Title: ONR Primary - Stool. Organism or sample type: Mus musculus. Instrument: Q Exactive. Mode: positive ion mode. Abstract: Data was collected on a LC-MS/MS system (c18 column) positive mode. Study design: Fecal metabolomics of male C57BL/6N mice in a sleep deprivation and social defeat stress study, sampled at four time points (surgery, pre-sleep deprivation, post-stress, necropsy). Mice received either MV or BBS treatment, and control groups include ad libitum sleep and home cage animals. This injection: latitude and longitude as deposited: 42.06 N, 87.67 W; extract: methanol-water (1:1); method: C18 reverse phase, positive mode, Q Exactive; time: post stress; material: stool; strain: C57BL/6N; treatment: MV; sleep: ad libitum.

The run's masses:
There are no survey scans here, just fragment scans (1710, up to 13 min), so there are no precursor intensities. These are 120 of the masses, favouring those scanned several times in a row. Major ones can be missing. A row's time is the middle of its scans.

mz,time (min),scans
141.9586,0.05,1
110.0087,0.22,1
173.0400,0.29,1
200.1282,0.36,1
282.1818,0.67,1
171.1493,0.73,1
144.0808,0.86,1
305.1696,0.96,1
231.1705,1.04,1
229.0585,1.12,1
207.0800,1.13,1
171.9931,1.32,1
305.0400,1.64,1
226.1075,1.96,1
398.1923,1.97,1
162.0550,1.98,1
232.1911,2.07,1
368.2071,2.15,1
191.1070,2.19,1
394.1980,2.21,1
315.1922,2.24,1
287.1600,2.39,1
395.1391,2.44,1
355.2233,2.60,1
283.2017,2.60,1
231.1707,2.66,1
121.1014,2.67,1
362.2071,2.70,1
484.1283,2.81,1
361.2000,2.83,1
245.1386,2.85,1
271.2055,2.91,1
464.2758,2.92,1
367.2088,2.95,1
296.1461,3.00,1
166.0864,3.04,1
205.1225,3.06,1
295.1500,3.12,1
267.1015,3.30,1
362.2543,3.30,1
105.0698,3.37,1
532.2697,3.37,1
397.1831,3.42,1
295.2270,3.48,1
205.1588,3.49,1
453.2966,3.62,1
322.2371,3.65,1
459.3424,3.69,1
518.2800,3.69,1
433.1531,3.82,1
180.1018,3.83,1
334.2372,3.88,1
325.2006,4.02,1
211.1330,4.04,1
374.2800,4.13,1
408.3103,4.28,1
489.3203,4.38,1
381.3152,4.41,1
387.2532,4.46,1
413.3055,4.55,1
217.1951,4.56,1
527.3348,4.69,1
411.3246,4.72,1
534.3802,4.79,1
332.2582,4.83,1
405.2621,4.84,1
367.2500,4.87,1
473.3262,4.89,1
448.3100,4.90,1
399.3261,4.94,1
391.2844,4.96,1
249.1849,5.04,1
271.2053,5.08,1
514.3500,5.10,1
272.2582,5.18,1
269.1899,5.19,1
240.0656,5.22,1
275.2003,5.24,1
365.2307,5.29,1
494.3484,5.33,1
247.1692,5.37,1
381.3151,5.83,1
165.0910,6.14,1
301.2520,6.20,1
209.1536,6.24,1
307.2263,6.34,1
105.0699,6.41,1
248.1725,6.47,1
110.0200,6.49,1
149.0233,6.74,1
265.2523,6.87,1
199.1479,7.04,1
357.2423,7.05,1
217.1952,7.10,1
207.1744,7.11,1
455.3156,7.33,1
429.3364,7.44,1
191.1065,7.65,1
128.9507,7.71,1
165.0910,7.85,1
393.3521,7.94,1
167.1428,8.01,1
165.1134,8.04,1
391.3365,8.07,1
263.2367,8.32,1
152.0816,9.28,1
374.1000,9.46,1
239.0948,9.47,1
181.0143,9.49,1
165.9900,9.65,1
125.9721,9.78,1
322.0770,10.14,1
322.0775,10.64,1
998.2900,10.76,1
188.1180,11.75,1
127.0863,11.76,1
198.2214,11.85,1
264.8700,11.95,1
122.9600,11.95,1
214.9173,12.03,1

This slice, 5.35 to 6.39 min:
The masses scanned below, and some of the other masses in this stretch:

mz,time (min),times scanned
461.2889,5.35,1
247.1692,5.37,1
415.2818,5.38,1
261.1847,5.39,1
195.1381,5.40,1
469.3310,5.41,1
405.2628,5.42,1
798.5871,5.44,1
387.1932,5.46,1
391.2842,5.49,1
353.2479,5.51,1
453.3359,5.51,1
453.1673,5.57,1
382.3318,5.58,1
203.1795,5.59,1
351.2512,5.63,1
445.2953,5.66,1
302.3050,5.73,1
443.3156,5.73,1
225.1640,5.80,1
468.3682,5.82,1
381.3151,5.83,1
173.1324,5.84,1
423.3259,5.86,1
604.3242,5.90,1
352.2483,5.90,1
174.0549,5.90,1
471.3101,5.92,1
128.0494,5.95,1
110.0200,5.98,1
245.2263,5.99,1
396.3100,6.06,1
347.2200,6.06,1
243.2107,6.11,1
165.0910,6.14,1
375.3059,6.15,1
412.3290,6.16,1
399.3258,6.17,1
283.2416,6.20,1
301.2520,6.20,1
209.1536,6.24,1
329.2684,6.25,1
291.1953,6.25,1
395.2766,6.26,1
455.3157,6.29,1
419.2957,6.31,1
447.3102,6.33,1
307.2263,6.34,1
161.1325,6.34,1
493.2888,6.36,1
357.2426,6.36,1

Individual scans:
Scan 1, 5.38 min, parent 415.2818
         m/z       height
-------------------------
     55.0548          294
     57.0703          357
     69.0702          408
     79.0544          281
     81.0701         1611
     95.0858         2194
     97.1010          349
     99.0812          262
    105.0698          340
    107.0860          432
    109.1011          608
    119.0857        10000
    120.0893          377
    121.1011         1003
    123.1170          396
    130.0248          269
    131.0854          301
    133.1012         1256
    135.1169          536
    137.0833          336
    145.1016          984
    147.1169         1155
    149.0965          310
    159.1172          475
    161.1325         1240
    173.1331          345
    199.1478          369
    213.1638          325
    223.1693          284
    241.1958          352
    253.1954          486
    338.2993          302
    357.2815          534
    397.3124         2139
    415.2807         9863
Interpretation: C24H40NaO4+; most likely C24H40O4 as [M+Na]+. No structure assigned. Confidence 0.97.
Peaks:
m/z 69.0702 C5H9+
m/z 81.0701 C6H9+
m/z 95.0858 C7H11+
m/z 107.0860 C8H11+
m/z 109.1011 C8H13+
m/z 119.0857 C9H11+
m/z 121.1011 C9H13+
m/z 133.1012 C10H13+
m/z 135.1169 C10H15+
m/z 145.1016 C11H13+
m/z 147.1169 C11H15+
m/z 159.1172 C12H15+
m/z 161.1325 C12H17+
m/z 415.2807 C24H40NaO4+ precursor

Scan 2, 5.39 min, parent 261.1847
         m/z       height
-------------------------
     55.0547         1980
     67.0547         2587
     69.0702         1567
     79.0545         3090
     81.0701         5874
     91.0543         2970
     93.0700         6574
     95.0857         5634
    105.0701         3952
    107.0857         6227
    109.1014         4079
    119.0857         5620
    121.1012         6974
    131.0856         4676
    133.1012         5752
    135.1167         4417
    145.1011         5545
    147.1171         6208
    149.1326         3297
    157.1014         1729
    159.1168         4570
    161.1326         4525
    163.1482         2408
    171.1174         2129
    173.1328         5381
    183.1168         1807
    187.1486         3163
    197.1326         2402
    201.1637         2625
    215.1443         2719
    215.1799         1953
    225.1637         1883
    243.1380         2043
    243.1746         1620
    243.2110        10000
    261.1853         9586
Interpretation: Composition C17H25O2+; not identified further. Confidence 1.00.
Peaks:
m/z 55.0547 C4H7+
m/z 67.0547 C5H7+ loss of C12H18O2
m/z 69.0702 C5H9+ loss of C12H16O2
m/z 79.0545 C6H7+ loss of C11H18O2
m/z 81.0701 C6H9+ loss of C11H16O2
m/z 91.0543 C7H7+ loss of C10H18O2
m/z 93.0700 C7H9+ loss of C10H16O2
m/z 95.0857 C7H11+ loss of C10H14O2
m/z 105.0701 C8H9+ loss of C9H16O2
m/z 107.0857 C8H11+ loss of C9H14O2
m/z 109.1014 C8H13+ loss of C9H12O2
m/z 119.0857 C9H11+ loss of C8H14O2
m/z 121.1012 C9H13+ loss of C8H12O2
m/z 131.0856 C10H11+ loss of C7H14O2
m/z 133.1012 C10H13+ loss of C7H12O2
m/z 135.1167 C10H15+ loss of C7H10O2
m/z 145.1011 C11H13+ loss of C6H12O2
m/z 147.1171 C11H15+ loss of C6H10O2
m/z 149.1326 C11H17+ loss of C6H8O2
m/z 157.1014 C12H13+ loss of C5H12O2
m/z 159.1168 C12H15+ loss of C5H10O2
m/z 161.1326 C12H17+ loss of C5H8O2
m/z 163.1482 C12H19+ loss of C5H6O2
m/z 171.1174 C13H15+ loss of C4H10O2
m/z 173.1328 C13H17+ loss of C4H8O2
m/z 183.1168 C14H15+
m/z 187.1486 C14H19+ loss of C3H6O2
m/z 197.1326 C15H17+
m/z 201.1637 C15H21+ loss of C2H4O2
m/z 215.1799 C16H23+ loss of CH2O2
m/z 225.1637 C17H21+ loss of 2 H2O
m/z 243.1746 C17H23O+ loss of H2O
m/z 261.1853 C17H25O2+ precursor

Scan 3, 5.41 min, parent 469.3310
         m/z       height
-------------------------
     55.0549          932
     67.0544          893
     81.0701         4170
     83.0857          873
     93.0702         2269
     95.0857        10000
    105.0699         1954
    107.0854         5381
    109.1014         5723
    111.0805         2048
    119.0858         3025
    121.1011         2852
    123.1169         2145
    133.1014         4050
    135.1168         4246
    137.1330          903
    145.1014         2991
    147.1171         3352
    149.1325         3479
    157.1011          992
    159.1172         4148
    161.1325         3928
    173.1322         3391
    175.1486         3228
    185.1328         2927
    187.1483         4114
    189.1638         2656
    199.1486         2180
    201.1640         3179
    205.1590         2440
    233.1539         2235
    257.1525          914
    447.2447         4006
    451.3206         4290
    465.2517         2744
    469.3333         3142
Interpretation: C30H45O4+; most likely C30H44O4 as [M+H]+. No structure assigned. Confidence 0.78. Likely class: Prenol lipids.
Peaks:
m/z 55.0549 C4H7+
m/z 67.0544 C5H7+
m/z 81.0701 C6H9+
m/z 83.0857 C6H11+
m/z 93.0702 C7H9+
m/z 95.0857 C7H11+
m/z 105.0699 C8H9+
m/z 107.0854 C8H11+
m/z 109.1014 C8H13+
m/z 111.0805 C7H11O+
m/z 119.0858 C9H11+
m/z 121.1011 C9H13+
m/z 123.1169 C9H15+
m/z 133.1014 C10H13+
m/z 135.1168 C10H15+
m/z 137.1330 C10H17+
m/z 145.1014 C11H13+
m/z 147.1171 C11H15+
m/z 149.1325 C11H17+
m/z 157.1011 C12H13+
m/z 159.1172 C12H15+
m/z 161.1325 C12H17+
m/z 173.1322 C13H17+
m/z 175.1486 C13H19+
m/z 185.1328 C14H17+
m/z 187.1483 C14H19+
m/z 189.1638 C14H21+
m/z 199.1486 C15H19+
m/z 201.1640 C15H21+
m/z 205.1590 C14H21O+
m/z 233.1539 C15H21O2+
m/z 451.3206 C30H43O3+ loss of H2O
m/z 469.3333 C30H45O4+ precursor

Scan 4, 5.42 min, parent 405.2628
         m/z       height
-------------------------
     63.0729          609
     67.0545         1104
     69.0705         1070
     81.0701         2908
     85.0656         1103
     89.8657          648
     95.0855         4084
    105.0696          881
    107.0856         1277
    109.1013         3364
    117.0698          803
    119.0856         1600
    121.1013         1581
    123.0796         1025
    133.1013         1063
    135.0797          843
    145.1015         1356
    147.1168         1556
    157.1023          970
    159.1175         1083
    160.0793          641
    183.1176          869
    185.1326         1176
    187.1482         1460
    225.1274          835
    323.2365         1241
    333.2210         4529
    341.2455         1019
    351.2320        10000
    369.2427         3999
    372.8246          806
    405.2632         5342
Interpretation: C24H37O5+; most likely C24H36O5 as [M+H]+. No structure assigned. Confidence 0.82.
Structure candidates for C24H36O5 [M+H]+, most likely first:
0.06 3alpha-Hydroxy-1,7-dioxo-5beta-cholan-24-oic Acid, CC(CCC(=O)O)C1CCC2C3C(=O)CC4CC(O)CC(=O)C4(C)C3CCC12C
0.04 2beta,3beta-Dihydroxy-6-oxo-5alpha-chol-7-en-24-oic acid, CC(CCC(=O)O)C1CCC2C3=CC(=O)C4CC(O)C(O)CC4(C)C3CCC21C
0.04 CC1(O)CCC2(C)C3CCC4(C)C(C5=CC(=O)OC5)CCC4(O)C3CCC2(O)C1
0.04 6,7-diketolithocholic acid, CC(CCC(=O)O)C1CCC2C3C(=O)C(=O)C4CC(O)CCC4(C)C3CCC12C
0.82 something else
Peaks:
m/z 67.0545 C5H7+
m/z 69.0705 C5H9+
m/z 81.0701 C6H9+
m/z 85.0656 C5H9O+
m/z 95.0855 C7H11+
m/z 105.0696 C8H9+
m/z 107.0856 C8H11+
m/z 109.1013 C8H13+
m/z 117.0698 C9H9+
m/z 119.0856 C9H11+
m/z 121.1013 C9H13+
m/z 123.0796 C8H11O+
m/z 133.1013 C10H13+
m/z 135.0797 C9H11O+
m/z 145.1015 C11H13+
m/z 147.1168 C11H15+
m/z 159.1175 C12H15+
m/z 183.1176 C14H15+
m/z 185.1326 C14H17+
m/z 187.1482 C14H19+
m/z 323.2365 C23H31O+
m/z 333.2210 C24H29O+
m/z 351.2320 C24H31O2+ loss of 3 H2O
m/z 369.2427 C24H33O3+ loss of 2 H2O
m/z 405.2632 C24H37O5+ precursor

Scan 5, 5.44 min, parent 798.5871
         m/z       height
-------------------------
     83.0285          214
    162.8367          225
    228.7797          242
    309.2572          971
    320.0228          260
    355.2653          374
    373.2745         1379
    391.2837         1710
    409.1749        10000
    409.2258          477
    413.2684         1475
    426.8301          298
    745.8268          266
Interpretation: Likely 12-Ketolithocholic acid, CC(CCC(=O)O)C1CCC2C3CCC4CC(O)CCC4(C)C3CC(=O)C12C or a close isomer (C24H38O4, [2M+NH4]+). Confidence 0.72. Likely class: Steroids and steroid derivatives. This ion alone may not settle the call.
Peaks:
m/z 309.2572 C23H33+
m/z 373.2745 C24H37O3+
m/z 391.2837 C24H39O4+
m/z 409.1749 C20H27NO8+•
m/z 413.2684 C26H37O4+

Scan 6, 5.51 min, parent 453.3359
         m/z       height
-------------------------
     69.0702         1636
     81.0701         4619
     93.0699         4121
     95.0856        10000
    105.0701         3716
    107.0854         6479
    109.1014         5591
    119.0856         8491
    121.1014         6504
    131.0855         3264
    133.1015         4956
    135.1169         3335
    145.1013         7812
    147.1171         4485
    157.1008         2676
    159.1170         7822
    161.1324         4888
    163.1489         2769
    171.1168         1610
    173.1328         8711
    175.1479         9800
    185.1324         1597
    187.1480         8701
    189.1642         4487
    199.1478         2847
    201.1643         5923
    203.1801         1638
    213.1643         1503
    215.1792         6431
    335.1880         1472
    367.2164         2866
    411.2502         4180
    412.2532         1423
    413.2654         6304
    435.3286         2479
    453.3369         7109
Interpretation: Composition C30H45O3+; not identified further. Confidence 1.00.
Peaks:
m/z 69.0702 C5H9+
m/z 81.0701 C6H9+
m/z 93.0699 C7H9+
m/z 95.0856 C7H11+
m/z 105.0701 C8H9+
m/z 107.0854 C8H11+
m/z 109.1014 C8H13+
m/z 119.0856 C9H11+
m/z 121.1014 C9H13+
m/z 131.0855 C10H11+
m/z 133.1015 C10H13+
m/z 135.1169 C10H15+
m/z 145.1013 C11H13+
m/z 147.1171 C11H15+
m/z 157.1008 C12H13+
m/z 159.1170 C12H15+
m/z 161.1324 C12H17+
m/z 163.1489 C12H19+
m/z 171.1168 C13H15+
m/z 173.1328 C13H17+
m/z 175.1479 C13H19+
m/z 185.1324 C14H17+
m/z 187.1480 C14H19+
m/z 189.1642 C14H21+
m/z 199.1478 C15H19+
m/z 201.1643 C15H21+
m/z 203.1801 C15H23+
m/z 213.1643 C16H21+
m/z 215.1792 C16H23+
m/z 453.3369 C30H45O3+ precursor

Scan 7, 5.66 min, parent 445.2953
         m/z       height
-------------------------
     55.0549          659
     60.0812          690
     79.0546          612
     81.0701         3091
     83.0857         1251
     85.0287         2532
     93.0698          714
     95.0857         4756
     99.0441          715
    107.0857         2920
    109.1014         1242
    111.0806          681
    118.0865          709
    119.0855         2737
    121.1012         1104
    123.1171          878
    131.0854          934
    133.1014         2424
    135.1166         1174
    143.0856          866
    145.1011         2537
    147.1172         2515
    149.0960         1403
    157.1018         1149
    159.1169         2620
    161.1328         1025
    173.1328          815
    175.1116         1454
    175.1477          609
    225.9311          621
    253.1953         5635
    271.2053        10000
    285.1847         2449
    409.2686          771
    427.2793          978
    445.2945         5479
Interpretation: C27H41O5+; most likely C27H40O5 as [M+H]+. No structure assigned. Confidence 0.92.
Structure candidates for C27H40O5 [M+H]+, most likely first:
0.08 CC12CCC3C(CC=C4CC(OC(=O)CCCCCCC(=O)O)CCC43C)C1CCC2=O
0.04 CC1C2C(CC3C4CC=C5CC(O)CCC5(C)C4CCC32C)OC12CCC(C(=O)O)CO2 (in silico)
0.88 something else
Peaks:
m/z 55.0549 C4H7+
m/z 79.0546 C6H7+
m/z 81.0701 C6H9+
m/z 83.0857 C6H11+
m/z 85.0287 C4H5O2+
m/z 93.0698 C7H9+
m/z 95.0857 C7H11+
m/z 99.0441 C5H7O2+
m/z 107.0857 C8H11+
m/z 109.1014 C8H13+
m/z 111.0806 C7H11O+
m/z 119.0855 C9H11+
m/z 121.1012 C9H13+
m/z 123.1171 C9H15+
m/z 131.0854 C10H11+
m/z 133.1014 C10H13+
m/z 135.1166 C10H15+
m/z 143.0856 C11H11+
m/z 145.1011 C11H13+
m/z 147.1172 C11H15+
m/z 149.0960 C10H13O+
m/z 157.1018 C12H13+
m/z 159.1169 C12H15+
m/z 161.1328 C12H17+
m/z 173.1328 C13H17+
m/z 175.1116 C12H15O+
m/z 175.1477 C13H19+
m/z 253.1953 C19H25+ loss of C8H16O5
m/z 271.2053 C19H27O+ loss of C8H14O4
m/z 285.1847 C19H25O2+ loss of C8H16O3
m/z 445.2945 C27H41O5+ precursor

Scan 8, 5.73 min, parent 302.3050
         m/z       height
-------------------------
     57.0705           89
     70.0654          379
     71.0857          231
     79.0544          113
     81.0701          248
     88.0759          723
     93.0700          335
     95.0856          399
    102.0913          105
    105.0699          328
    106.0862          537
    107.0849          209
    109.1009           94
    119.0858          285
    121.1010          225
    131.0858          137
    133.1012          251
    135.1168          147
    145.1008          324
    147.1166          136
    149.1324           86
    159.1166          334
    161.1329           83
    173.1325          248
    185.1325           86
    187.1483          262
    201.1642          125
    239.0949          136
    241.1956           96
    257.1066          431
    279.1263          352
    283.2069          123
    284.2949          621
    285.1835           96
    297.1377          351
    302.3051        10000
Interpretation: Composition C18H40NO2+; not identified further. Confidence 1.00.
Peaks:
m/z 57.0705 C4H9+
m/z 71.0857 C5H11+
m/z 79.0544 C6H7+
m/z 81.0701 C6H9+
m/z 93.0700 C7H9+
m/z 95.0856 C7H11+
m/z 107.0849 C8H11+
m/z 109.1009 C8H13+
m/z 121.1010 C9H13+
m/z 135.1168 C10H15+
m/z 149.1324 C11H17+
m/z 284.2949 C18H38NO+ loss of H2O
m/z 302.3051 C18H40NO2+ precursor

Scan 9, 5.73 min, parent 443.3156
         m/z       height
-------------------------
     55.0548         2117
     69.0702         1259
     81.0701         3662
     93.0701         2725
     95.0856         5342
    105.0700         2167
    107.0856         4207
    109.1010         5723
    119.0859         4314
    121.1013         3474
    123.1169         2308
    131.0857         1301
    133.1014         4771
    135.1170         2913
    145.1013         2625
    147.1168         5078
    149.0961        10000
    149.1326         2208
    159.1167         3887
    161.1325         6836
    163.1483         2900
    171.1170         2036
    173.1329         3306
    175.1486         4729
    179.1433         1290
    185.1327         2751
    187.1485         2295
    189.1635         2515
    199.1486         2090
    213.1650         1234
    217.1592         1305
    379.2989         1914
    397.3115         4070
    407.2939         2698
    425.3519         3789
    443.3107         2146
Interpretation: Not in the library, but it fragments like a known compound (CC(C(O)C=CC(C)(C)O)C1CCC2(C)C3C(=O)C=C4C(CCC(O)C4(C)C)C3(C)CCC12C) offset by -30.0470 = -C2H6. Formula C28H42O4, [M+H]+. The scaffold is a hypothesis.
Peaks:
m/z 69.0702 C5H9+
m/z 81.0701 C6H9+
m/z 93.0701 C7H9+
m/z 95.0856 C7H11+
m/z 105.0700 C8H9+
m/z 107.0856 C8H11+
m/z 109.1010 C8H13+
m/z 119.0859 C9H11+
m/z 121.1013 C9H13+
m/z 123.1169 C9H15+
m/z 131.0857 C10H11+
m/z 133.1014 C10H13+
m/z 135.1170 C10H15+
m/z 145.1013 C11H13+
m/z 147.1168 C11H15+
m/z 149.0961 C10H13O+
m/z 149.1326 C11H17+
m/z 159.1167 C12H15+
m/z 161.1325 C12H17+
m/z 163.1483 C12H19+
m/z 171.1170 C13H15+
m/z 173.1329 C13H17+
m/z 175.1486 C13H19+
m/z 185.1327 C14H17+
m/z 187.1485 C14H19+
m/z 189.1635 C14H21+
m/z 199.1486 C15H19+
m/z 217.1592 C15H21O+
m/z 443.3107 C28H43O4+ precursor

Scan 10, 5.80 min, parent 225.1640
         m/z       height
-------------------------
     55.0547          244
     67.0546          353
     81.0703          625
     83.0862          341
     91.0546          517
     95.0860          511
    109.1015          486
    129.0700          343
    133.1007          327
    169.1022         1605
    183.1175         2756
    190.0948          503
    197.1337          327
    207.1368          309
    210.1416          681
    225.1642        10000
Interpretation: Composition C17H21+; not identified further. Confidence 0.99.
Peaks:
m/z 55.0547 C4H7+ loss of C13H14
m/z 67.0546 C5H7+ loss of C12H14
m/z 81.0703 C6H9+ loss of C11H12
m/z 83.0862 C6H11+ loss of C11H10
m/z 91.0546 C7H7+ loss of C10H14
m/z 95.0860 C7H11+ loss of C10H10
m/z 109.1015 C8H13+ loss of C9H8
m/z 129.0700 C10H9+ loss of C7H12
m/z 133.1007 C10H13+ loss of C7H8
m/z 169.1022 C13H13+ loss of C4H8
m/z 183.1175 C14H15+ loss of C3H6
m/z 225.1642 C17H21+ precursor

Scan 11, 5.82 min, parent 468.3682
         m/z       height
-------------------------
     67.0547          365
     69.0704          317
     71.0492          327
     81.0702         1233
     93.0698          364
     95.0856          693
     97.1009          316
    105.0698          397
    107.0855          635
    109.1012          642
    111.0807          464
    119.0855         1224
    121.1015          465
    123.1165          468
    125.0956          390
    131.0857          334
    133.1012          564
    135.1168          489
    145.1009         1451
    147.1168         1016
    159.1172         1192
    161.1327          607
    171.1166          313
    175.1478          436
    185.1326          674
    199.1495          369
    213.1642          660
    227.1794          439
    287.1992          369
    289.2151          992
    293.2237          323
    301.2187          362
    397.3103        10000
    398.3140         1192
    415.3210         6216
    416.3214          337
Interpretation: Level 3: C27H46O5 | [M+NH4]+ | trihydroxycholestanoic acid or isomer | CC(CCCC(C)C1CCC2C3C(O)CC4CC(O)CCC4(C)C3CC(O)C12C)C(=O)O.
Peaks:
m/z 81.0702 C6H9+
m/z 93.0698 C7H9+
m/z 95.0856 C7H11+
m/z 97.1009 C7H13+
m/z 105.0698 C8H9+
m/z 107.0855 C8H11+
m/z 109.1012 C8H13+
m/z 119.0855 C9H11+
m/z 121.1015 C9H13+
m/z 123.1165 C9H15+
m/z 131.0857 C10H11+
m/z 133.1012 C10H13+
m/z 135.1168 C10H15+
m/z 145.1009 C11H13+
m/z 147.1168 C11H15+
m/z 159.1172 C12H15+
m/z 161.1327 C12H17+
m/z 171.1166 C13H15+
m/z 185.1326 C14H17+
m/z 213.1642 C16H21+
m/z 227.1794 C17H23+
m/z 397.3103 C27H41O2+
m/z 415.3210 C27H43O3+ loss of 2 H2O + NH3

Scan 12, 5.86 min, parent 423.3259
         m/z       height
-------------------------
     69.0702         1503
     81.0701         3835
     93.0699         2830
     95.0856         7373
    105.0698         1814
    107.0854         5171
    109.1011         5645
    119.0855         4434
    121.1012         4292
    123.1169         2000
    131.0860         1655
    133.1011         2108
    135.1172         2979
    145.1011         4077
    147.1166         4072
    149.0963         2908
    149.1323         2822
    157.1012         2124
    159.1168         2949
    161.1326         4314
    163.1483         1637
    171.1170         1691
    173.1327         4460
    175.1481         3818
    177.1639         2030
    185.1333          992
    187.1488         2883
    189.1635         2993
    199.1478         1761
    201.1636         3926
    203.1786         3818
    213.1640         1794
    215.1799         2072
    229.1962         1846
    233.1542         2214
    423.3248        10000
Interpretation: Level 3: related to the [M+H-H2O]+ ion of Ursolic acid, CC1CCC2(C(=O)O)CCC3(C)C(=CCC4C5(C)CCC(O)C(C)(C)C5CCC43C)C2C1C, with -CH4 (-16.0313 Da). Ion formula C29H43O2+. The formula is firmer than the structure.
Peaks:
m/z 69.0702 C5H9+
m/z 81.0701 C6H9+
m/z 93.0699 C7H9+
m/z 95.0856 C7H11+
m/z 105.0698 C8H9+
m/z 107.0854 C8H11+
m/z 109.1011 C8H13+
m/z 119.0855 C9H11+
m/z 121.1012 C9H13+
m/z 123.1169 C9H15+
m/z 131.0860 C10H11+
m/z 133.1011 C10H13+
m/z 135.1172 C10H15+
m/z 145.1011 C11H13+
m/z 147.1166 C11H15+
m/z 149.1323 C11H17+
m/z 157.1012 C12H13+
m/z 159.1168 C12H15+
m/z 161.1326 C12H17+
m/z 163.1483 C12H19+
m/z 171.1170 C13H15+
m/z 173.1327 C13H17+
m/z 175.1481 C13H19+
m/z 177.1639 C13H21+
m/z 185.1333 C14H17+
m/z 187.1488 C14H19+
m/z 189.1635 C14H21+
m/z 199.1478 C15H19+
m/z 201.1636 C15H21+
m/z 203.1786 C15H23+
m/z 215.1799 C16H23+
m/z 233.1542 C15H21O2+ loss of C14H22
m/z 423.3248 C29H43O2+ precursor

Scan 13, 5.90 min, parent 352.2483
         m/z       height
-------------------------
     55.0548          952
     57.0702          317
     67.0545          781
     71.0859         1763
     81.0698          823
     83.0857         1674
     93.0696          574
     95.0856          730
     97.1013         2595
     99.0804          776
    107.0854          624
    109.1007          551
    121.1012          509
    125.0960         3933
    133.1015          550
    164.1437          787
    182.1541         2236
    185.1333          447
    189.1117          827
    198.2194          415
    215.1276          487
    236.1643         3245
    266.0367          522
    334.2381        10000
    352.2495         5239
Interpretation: Composition C20H34NO4+; not identified further. Confidence 0.99. Likely class: Fatty Acyls.
Peaks:
m/z 55.0548 C4H7+
m/z 67.0545 C5H7+
m/z 71.0859 C5H11+
m/z 81.0698 C6H9+
m/z 83.0857 C6H11+
m/z 93.0696 C7H9+
m/z 95.0856 C7H11+
m/z 97.1013 C7H13+
m/z 99.0804 C6H11O+
m/z 107.0854 C8H11+
m/z 109.1007 C8H13+
m/z 121.1012 C9H13+
m/z 125.0960 C8H13O+
m/z 133.1015 C10H13+
m/z 164.1437 C11H18N+ loss of C9H16O4
m/z 182.1541 C11H20NO+ loss of C9H14O3
m/z 185.1333 C14H17+
m/z 189.1117 C9H17O4+ loss of C11H17N
m/z 215.1276 C11H19O4+ loss of C9H15N
m/z 236.1643 C14H22NO2+ loss of C6H12O2
m/z 334.2381 C20H32NO3+ loss of H2O
m/z 352.2495 C20H34NO4+ precursor

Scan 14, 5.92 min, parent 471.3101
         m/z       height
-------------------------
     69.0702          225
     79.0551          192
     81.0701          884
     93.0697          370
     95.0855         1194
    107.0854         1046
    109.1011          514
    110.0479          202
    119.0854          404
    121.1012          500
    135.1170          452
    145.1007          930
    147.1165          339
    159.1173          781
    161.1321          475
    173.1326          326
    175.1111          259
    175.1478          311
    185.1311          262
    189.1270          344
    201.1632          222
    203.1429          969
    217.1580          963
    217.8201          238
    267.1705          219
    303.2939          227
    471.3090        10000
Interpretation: Composition C29H43O5+; not identified further. Confidence 0.99.
Peaks:
m/z 69.0702 C5H9+
m/z 79.0551 C6H7+
m/z 81.0701 C6H9+
m/z 93.0697 C7H9+
m/z 95.0855 C7H11+
m/z 107.0854 C8H11+
m/z 109.1011 C8H13+
m/z 119.0854 C9H11+
m/z 121.1012 C9H13+
m/z 135.1170 C10H15+
m/z 145.1007 C11H13+
m/z 147.1165 C11H15+
m/z 159.1173 C12H15+
m/z 161.1321 C12H17+
m/z 173.1326 C13H17+
m/z 175.1111 C12H15O+
m/z 175.1478 C13H19+
m/z 189.1270 C13H17O+
m/z 201.1632 C15H21+
m/z 203.1429 C14H19O+
m/z 217.1580 C15H21O+
m/z 471.3090 C29H43O5+ precursor

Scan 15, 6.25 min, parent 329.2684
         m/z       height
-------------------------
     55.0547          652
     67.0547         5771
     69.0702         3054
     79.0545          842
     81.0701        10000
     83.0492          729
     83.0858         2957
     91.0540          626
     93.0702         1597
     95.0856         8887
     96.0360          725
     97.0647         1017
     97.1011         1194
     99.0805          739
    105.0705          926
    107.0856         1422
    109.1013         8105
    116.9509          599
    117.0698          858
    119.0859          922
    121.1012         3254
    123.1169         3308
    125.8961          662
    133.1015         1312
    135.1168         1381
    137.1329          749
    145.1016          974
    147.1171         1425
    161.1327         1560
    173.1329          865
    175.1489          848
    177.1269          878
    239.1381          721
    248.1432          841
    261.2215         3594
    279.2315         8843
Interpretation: C19H37O4+; most likely C19H36O4 as [M+H]+. No structure assigned. Confidence 0.85.
Peaks:
m/z 55.0547 C4H7+
m/z 67.0547 C5H7+
m/z 69.0702 C5H9+
m/z 79.0545 C6H7+
m/z 81.0701 C6H9+
m/z 83.0492 C5H7O+
m/z 83.0858 C6H11+
m/z 91.0540 C7H7+
m/z 93.0702 C7H9+
m/z 95.0856 C7H11+
m/z 97.0647 C6H9O+
m/z 97.1011 C7H13+
m/z 99.0805 C6H11O+
m/z 105.0705 C8H9+
m/z 107.0856 C8H11+
m/z 109.1013 C8H13+
m/z 117.0698 C9H9+
m/z 119.0859 C9H11+
m/z 121.1012 C9H13+
m/z 123.1169 C9H15+
m/z 133.1015 C10H13+
m/z 135.1168 C10H15+
m/z 137.1329 C10H17+ loss of C9H20O4
m/z 145.1016 C11H13+
m/z 147.1171 C11H15+
m/z 161.1327 C12H17+
m/z 173.1329 C13H17+
m/z 175.1489 C13H19+
m/z 177.1269 C12H17O+
m/z 261.2215 C18H29O+
m/z 279.2315 C18H31O2+

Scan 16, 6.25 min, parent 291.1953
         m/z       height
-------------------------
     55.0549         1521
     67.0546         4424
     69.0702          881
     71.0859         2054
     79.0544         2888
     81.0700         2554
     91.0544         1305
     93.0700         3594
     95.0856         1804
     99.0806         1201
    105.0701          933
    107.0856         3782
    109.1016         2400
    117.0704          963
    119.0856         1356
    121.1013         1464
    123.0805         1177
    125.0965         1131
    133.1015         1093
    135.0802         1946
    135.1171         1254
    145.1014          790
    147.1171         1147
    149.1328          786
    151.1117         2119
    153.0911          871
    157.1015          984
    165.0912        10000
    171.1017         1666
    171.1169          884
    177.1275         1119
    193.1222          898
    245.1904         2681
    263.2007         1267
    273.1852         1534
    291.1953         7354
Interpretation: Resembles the [M+H-H2O]+ spectrum of FA 18:4;O (m/z 275.2006); the precursor differs by +O. That gives C18H27O3+. The formula is firmer than the structure.
Peaks:
m/z 55.0549 C4H7+
m/z 67.0546 C5H7+
m/z 69.0702 C5H9+
m/z 79.0544 C6H7+
m/z 81.0700 C6H9+
m/z 91.0544 C7H7+
m/z 93.0700 C7H9+ loss of C11H18O3
m/z 95.0856 C7H11+ loss of C11H16O3
m/z 99.0806 C6H11O+ loss of C12H16O2
m/z 105.0701 C8H9+ loss of C10H18O3
m/z 107.0856 C8H11+ loss of C10H16O3
m/z 109.1016 C8H13+ loss of C10H14O3
m/z 117.0704 C9H9+ loss of C9H18O3
m/z 119.0856 C9H11+ loss of C9H16O3
m/z 121.1013 C9H13+ loss of C9H14O3
m/z 123.0805 C8H11O+ loss of C10H16O2
m/z 125.0965 C8H13O+ loss of C10H14O2
m/z 133.1015 C10H13+ loss of C8H14O3
m/z 135.0802 C9H11O+ loss of C9H16O2
m/z 135.1171 C10H15+ loss of C8H12O3
m/z 145.1014 C11H13+ loss of C7H14O3
m/z 147.1171 C11H15+ loss of C7H12O3
m/z 151.1117 C10H15O+ loss of C8H12O2
m/z 153.0911 C9H13O2+ loss of C9H14O
m/z 157.1015 C12H13+ loss of C6H14O3
m/z 165.0912 C10H13O2+ loss of C8H14O
m/z 171.1169 C13H15+ loss of C5H12O3
m/z 177.1275 C12H17O+ loss of C6H10O2
m/z 245.1904 C17H25O+ loss of CH2O2
m/z 273.1852 C18H25O2+ loss of H2O
m/z 291.1953 C18H27O3+ precursor

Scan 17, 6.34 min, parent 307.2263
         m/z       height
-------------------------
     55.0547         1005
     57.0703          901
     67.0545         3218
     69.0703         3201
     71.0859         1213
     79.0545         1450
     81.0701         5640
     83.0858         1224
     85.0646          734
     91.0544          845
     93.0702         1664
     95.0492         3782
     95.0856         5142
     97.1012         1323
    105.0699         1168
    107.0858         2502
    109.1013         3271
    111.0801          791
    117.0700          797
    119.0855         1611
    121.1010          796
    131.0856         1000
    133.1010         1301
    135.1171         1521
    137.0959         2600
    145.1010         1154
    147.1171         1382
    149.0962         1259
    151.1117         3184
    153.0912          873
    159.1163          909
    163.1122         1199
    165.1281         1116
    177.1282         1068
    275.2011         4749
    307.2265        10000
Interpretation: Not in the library, but it fragments like FA 18:3 methyl ester offset by +13.9793 = +O -H2. So [M+H]+ of C19H30O3. Most simply CH2 oxidized to a carbonyl, position undetermined. The formula is firmer than the structure.
Peaks:
m/z 55.0547 C4H7+
m/z 57.0703 C4H9+
m/z 67.0545 C5H7+
m/z 69.0703 C5H9+
m/z 71.0859 C5H11+
m/z 79.0545 C6H7+
m/z 81.0701 C6H9+
m/z 83.0858 C6H11+
m/z 85.0646 C5H9O+
m/z 91.0544 C7H7+
m/z 93.0702 C7H9+
m/z 95.0492 C6H7O+
m/z 95.0856 C7H11+
m/z 97.1012 C7H13+
m/z 105.0699 C8H9+
m/z 107.0858 C8H11+
m/z 109.1013 C8H13+ loss of C11H18O3
m/z 111.0801 C7H11O+ loss of C12H20O2
m/z 119.0855 C9H11+ loss of C10H20O3
m/z 121.1010 C9H13+ loss of C10H18O3
m/z 131.0856 C10H11+ loss of C9H20O3
m/z 133.1010 C10H13+ loss of C9H18O3
m/z 135.1171 C10H15+ loss of C9H16O3
m/z 137.0959 C9H13O+ loss of C10H18O2
m/z 145.1010 C11H13+ loss of C8H18O3
m/z 147.1171 C11H15+ loss of C8H16O3
m/z 149.0962 C10H13O+ loss of C9H18O2
m/z 151.1117 C10H15O+ loss of C9H16O2
m/z 159.1163 C12H15+ loss of C7H16O3
m/z 163.1122 C11H15O+ loss of C8H16O2
m/z 177.1282 C12H17O+ loss of C7H14O2
m/z 275.2011 C18H27O2+ loss of CH4O
m/z 307.2265 C19H31O3+ precursor

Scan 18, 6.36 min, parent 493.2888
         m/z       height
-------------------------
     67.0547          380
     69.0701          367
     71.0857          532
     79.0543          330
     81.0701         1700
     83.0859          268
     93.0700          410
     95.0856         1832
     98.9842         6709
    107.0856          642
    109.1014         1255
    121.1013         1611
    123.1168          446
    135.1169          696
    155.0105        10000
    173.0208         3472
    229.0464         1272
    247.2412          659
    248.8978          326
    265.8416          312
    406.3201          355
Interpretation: Fragments with one fitting formula: 135.1169 C10H15+, 121.1013 C9H13+, 109.1014 C8H13+, 107.0856 C8H11+, 95.0856 C7H11+, 81.0701 C6H9+, 71.0857 C5H11+. Formula: undetermined. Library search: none.

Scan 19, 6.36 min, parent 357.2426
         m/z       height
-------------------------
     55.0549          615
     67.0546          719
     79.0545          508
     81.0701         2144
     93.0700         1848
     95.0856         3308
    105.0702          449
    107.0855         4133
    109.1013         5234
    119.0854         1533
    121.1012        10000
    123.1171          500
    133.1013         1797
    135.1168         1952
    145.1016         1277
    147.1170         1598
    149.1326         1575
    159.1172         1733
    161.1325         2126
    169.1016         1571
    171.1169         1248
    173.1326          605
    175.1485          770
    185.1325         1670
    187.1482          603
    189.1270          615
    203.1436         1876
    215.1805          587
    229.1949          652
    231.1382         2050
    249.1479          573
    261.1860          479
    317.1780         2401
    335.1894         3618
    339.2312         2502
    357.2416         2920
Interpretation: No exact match. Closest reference: terpestacin, CC1=CCC2(C)C(=O)C(O)=C(C(C)CO)C2CC=C(C)C(O)CCC(C)=CCC1 ([M+H-H2O]+ 385.2737), shifted by -28.0313 (-C2H4). Ion formula C23H33O3+. The link is tentative.
Peaks:
m/z 67.0546 C5H7+
m/z 79.0545 C6H7+
m/z 81.0701 C6H9+
m/z 93.0700 C7H9+
m/z 95.0856 C7H11+
m/z 105.0702 C8H9+
m/z 107.0855 C8H11+
m/z 109.1013 C8H13+
m/z 119.0854 C9H11+
m/z 121.1012 C9H13+
m/z 123.1171 C9H15+
m/z 133.1013 C10H13+
m/z 135.1168 C10H15+
m/z 145.1016 C11H13+
m/z 147.1170 C11H15+
m/z 149.1326 C11H17+
m/z 159.1172 C12H15+ loss of C11H18O3
m/z 161.1325 C12H17+ loss of C11H16O3
m/z 173.1326 C13H17+ loss of C10H16O3
m/z 185.1325 C14H17+ loss of C9H16O3
m/z 187.1482 C14H19+ loss of C9H14O3
m/z 203.1436 C14H19O+ loss of C9H14O2
m/z 215.1805 C16H23+ loss of C7H10O3
m/z 231.1382 C15H19O2+ loss of C8H14O
m/z 339.2312 C23H31O2+ loss of H2O
m/z 357.2416 C23H33O3+ precursor

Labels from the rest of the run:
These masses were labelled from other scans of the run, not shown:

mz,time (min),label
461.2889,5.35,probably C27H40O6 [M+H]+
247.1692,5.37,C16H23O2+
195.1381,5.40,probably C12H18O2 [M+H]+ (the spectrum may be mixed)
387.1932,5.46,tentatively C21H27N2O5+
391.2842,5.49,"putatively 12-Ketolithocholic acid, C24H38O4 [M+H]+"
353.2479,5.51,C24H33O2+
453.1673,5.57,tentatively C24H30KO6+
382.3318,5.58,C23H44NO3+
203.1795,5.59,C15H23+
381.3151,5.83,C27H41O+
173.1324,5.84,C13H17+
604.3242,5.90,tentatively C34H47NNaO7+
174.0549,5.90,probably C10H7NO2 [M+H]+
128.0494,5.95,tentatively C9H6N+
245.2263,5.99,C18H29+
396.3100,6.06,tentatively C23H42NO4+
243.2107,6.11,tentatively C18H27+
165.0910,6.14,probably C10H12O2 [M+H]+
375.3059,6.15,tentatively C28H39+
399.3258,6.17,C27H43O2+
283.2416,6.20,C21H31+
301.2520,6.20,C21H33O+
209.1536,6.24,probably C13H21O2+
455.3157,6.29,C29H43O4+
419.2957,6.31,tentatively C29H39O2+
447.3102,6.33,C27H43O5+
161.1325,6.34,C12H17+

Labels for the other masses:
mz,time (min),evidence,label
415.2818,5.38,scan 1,probably C24H40O4 [M+Na]+
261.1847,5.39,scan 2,C17H25O2+
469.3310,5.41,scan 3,probably C30H44O4 [M+H]+
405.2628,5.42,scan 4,probably C24H36O5 [M+H]+
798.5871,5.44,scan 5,"likely 12-Ketolithocholic acid or an isomer, C24H38O4 [2M+NH4]+"
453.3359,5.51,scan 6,C30H45O3+
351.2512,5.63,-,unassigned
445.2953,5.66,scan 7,probably C27H40O5 [M+H]+
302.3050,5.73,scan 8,C18H40NO2+
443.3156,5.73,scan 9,probably C28H42O4 [M+H]+
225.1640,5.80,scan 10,C17H21+
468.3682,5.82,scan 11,"tentatively trihydroxycholestanoic acid or an isomer, C27H46O5 [M+NH4]+"
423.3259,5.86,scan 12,C29H43O2+
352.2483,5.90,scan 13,C20H34NO4+
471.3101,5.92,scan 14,C29H43O5+
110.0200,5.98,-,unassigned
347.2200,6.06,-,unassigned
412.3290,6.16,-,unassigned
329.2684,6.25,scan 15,probably C19H36O4 [M+H]+
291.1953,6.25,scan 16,C18H27O3+
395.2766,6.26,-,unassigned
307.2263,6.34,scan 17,probably C19H30O3 [M+H]+
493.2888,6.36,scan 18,unassigned
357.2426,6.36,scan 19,C23H33O3+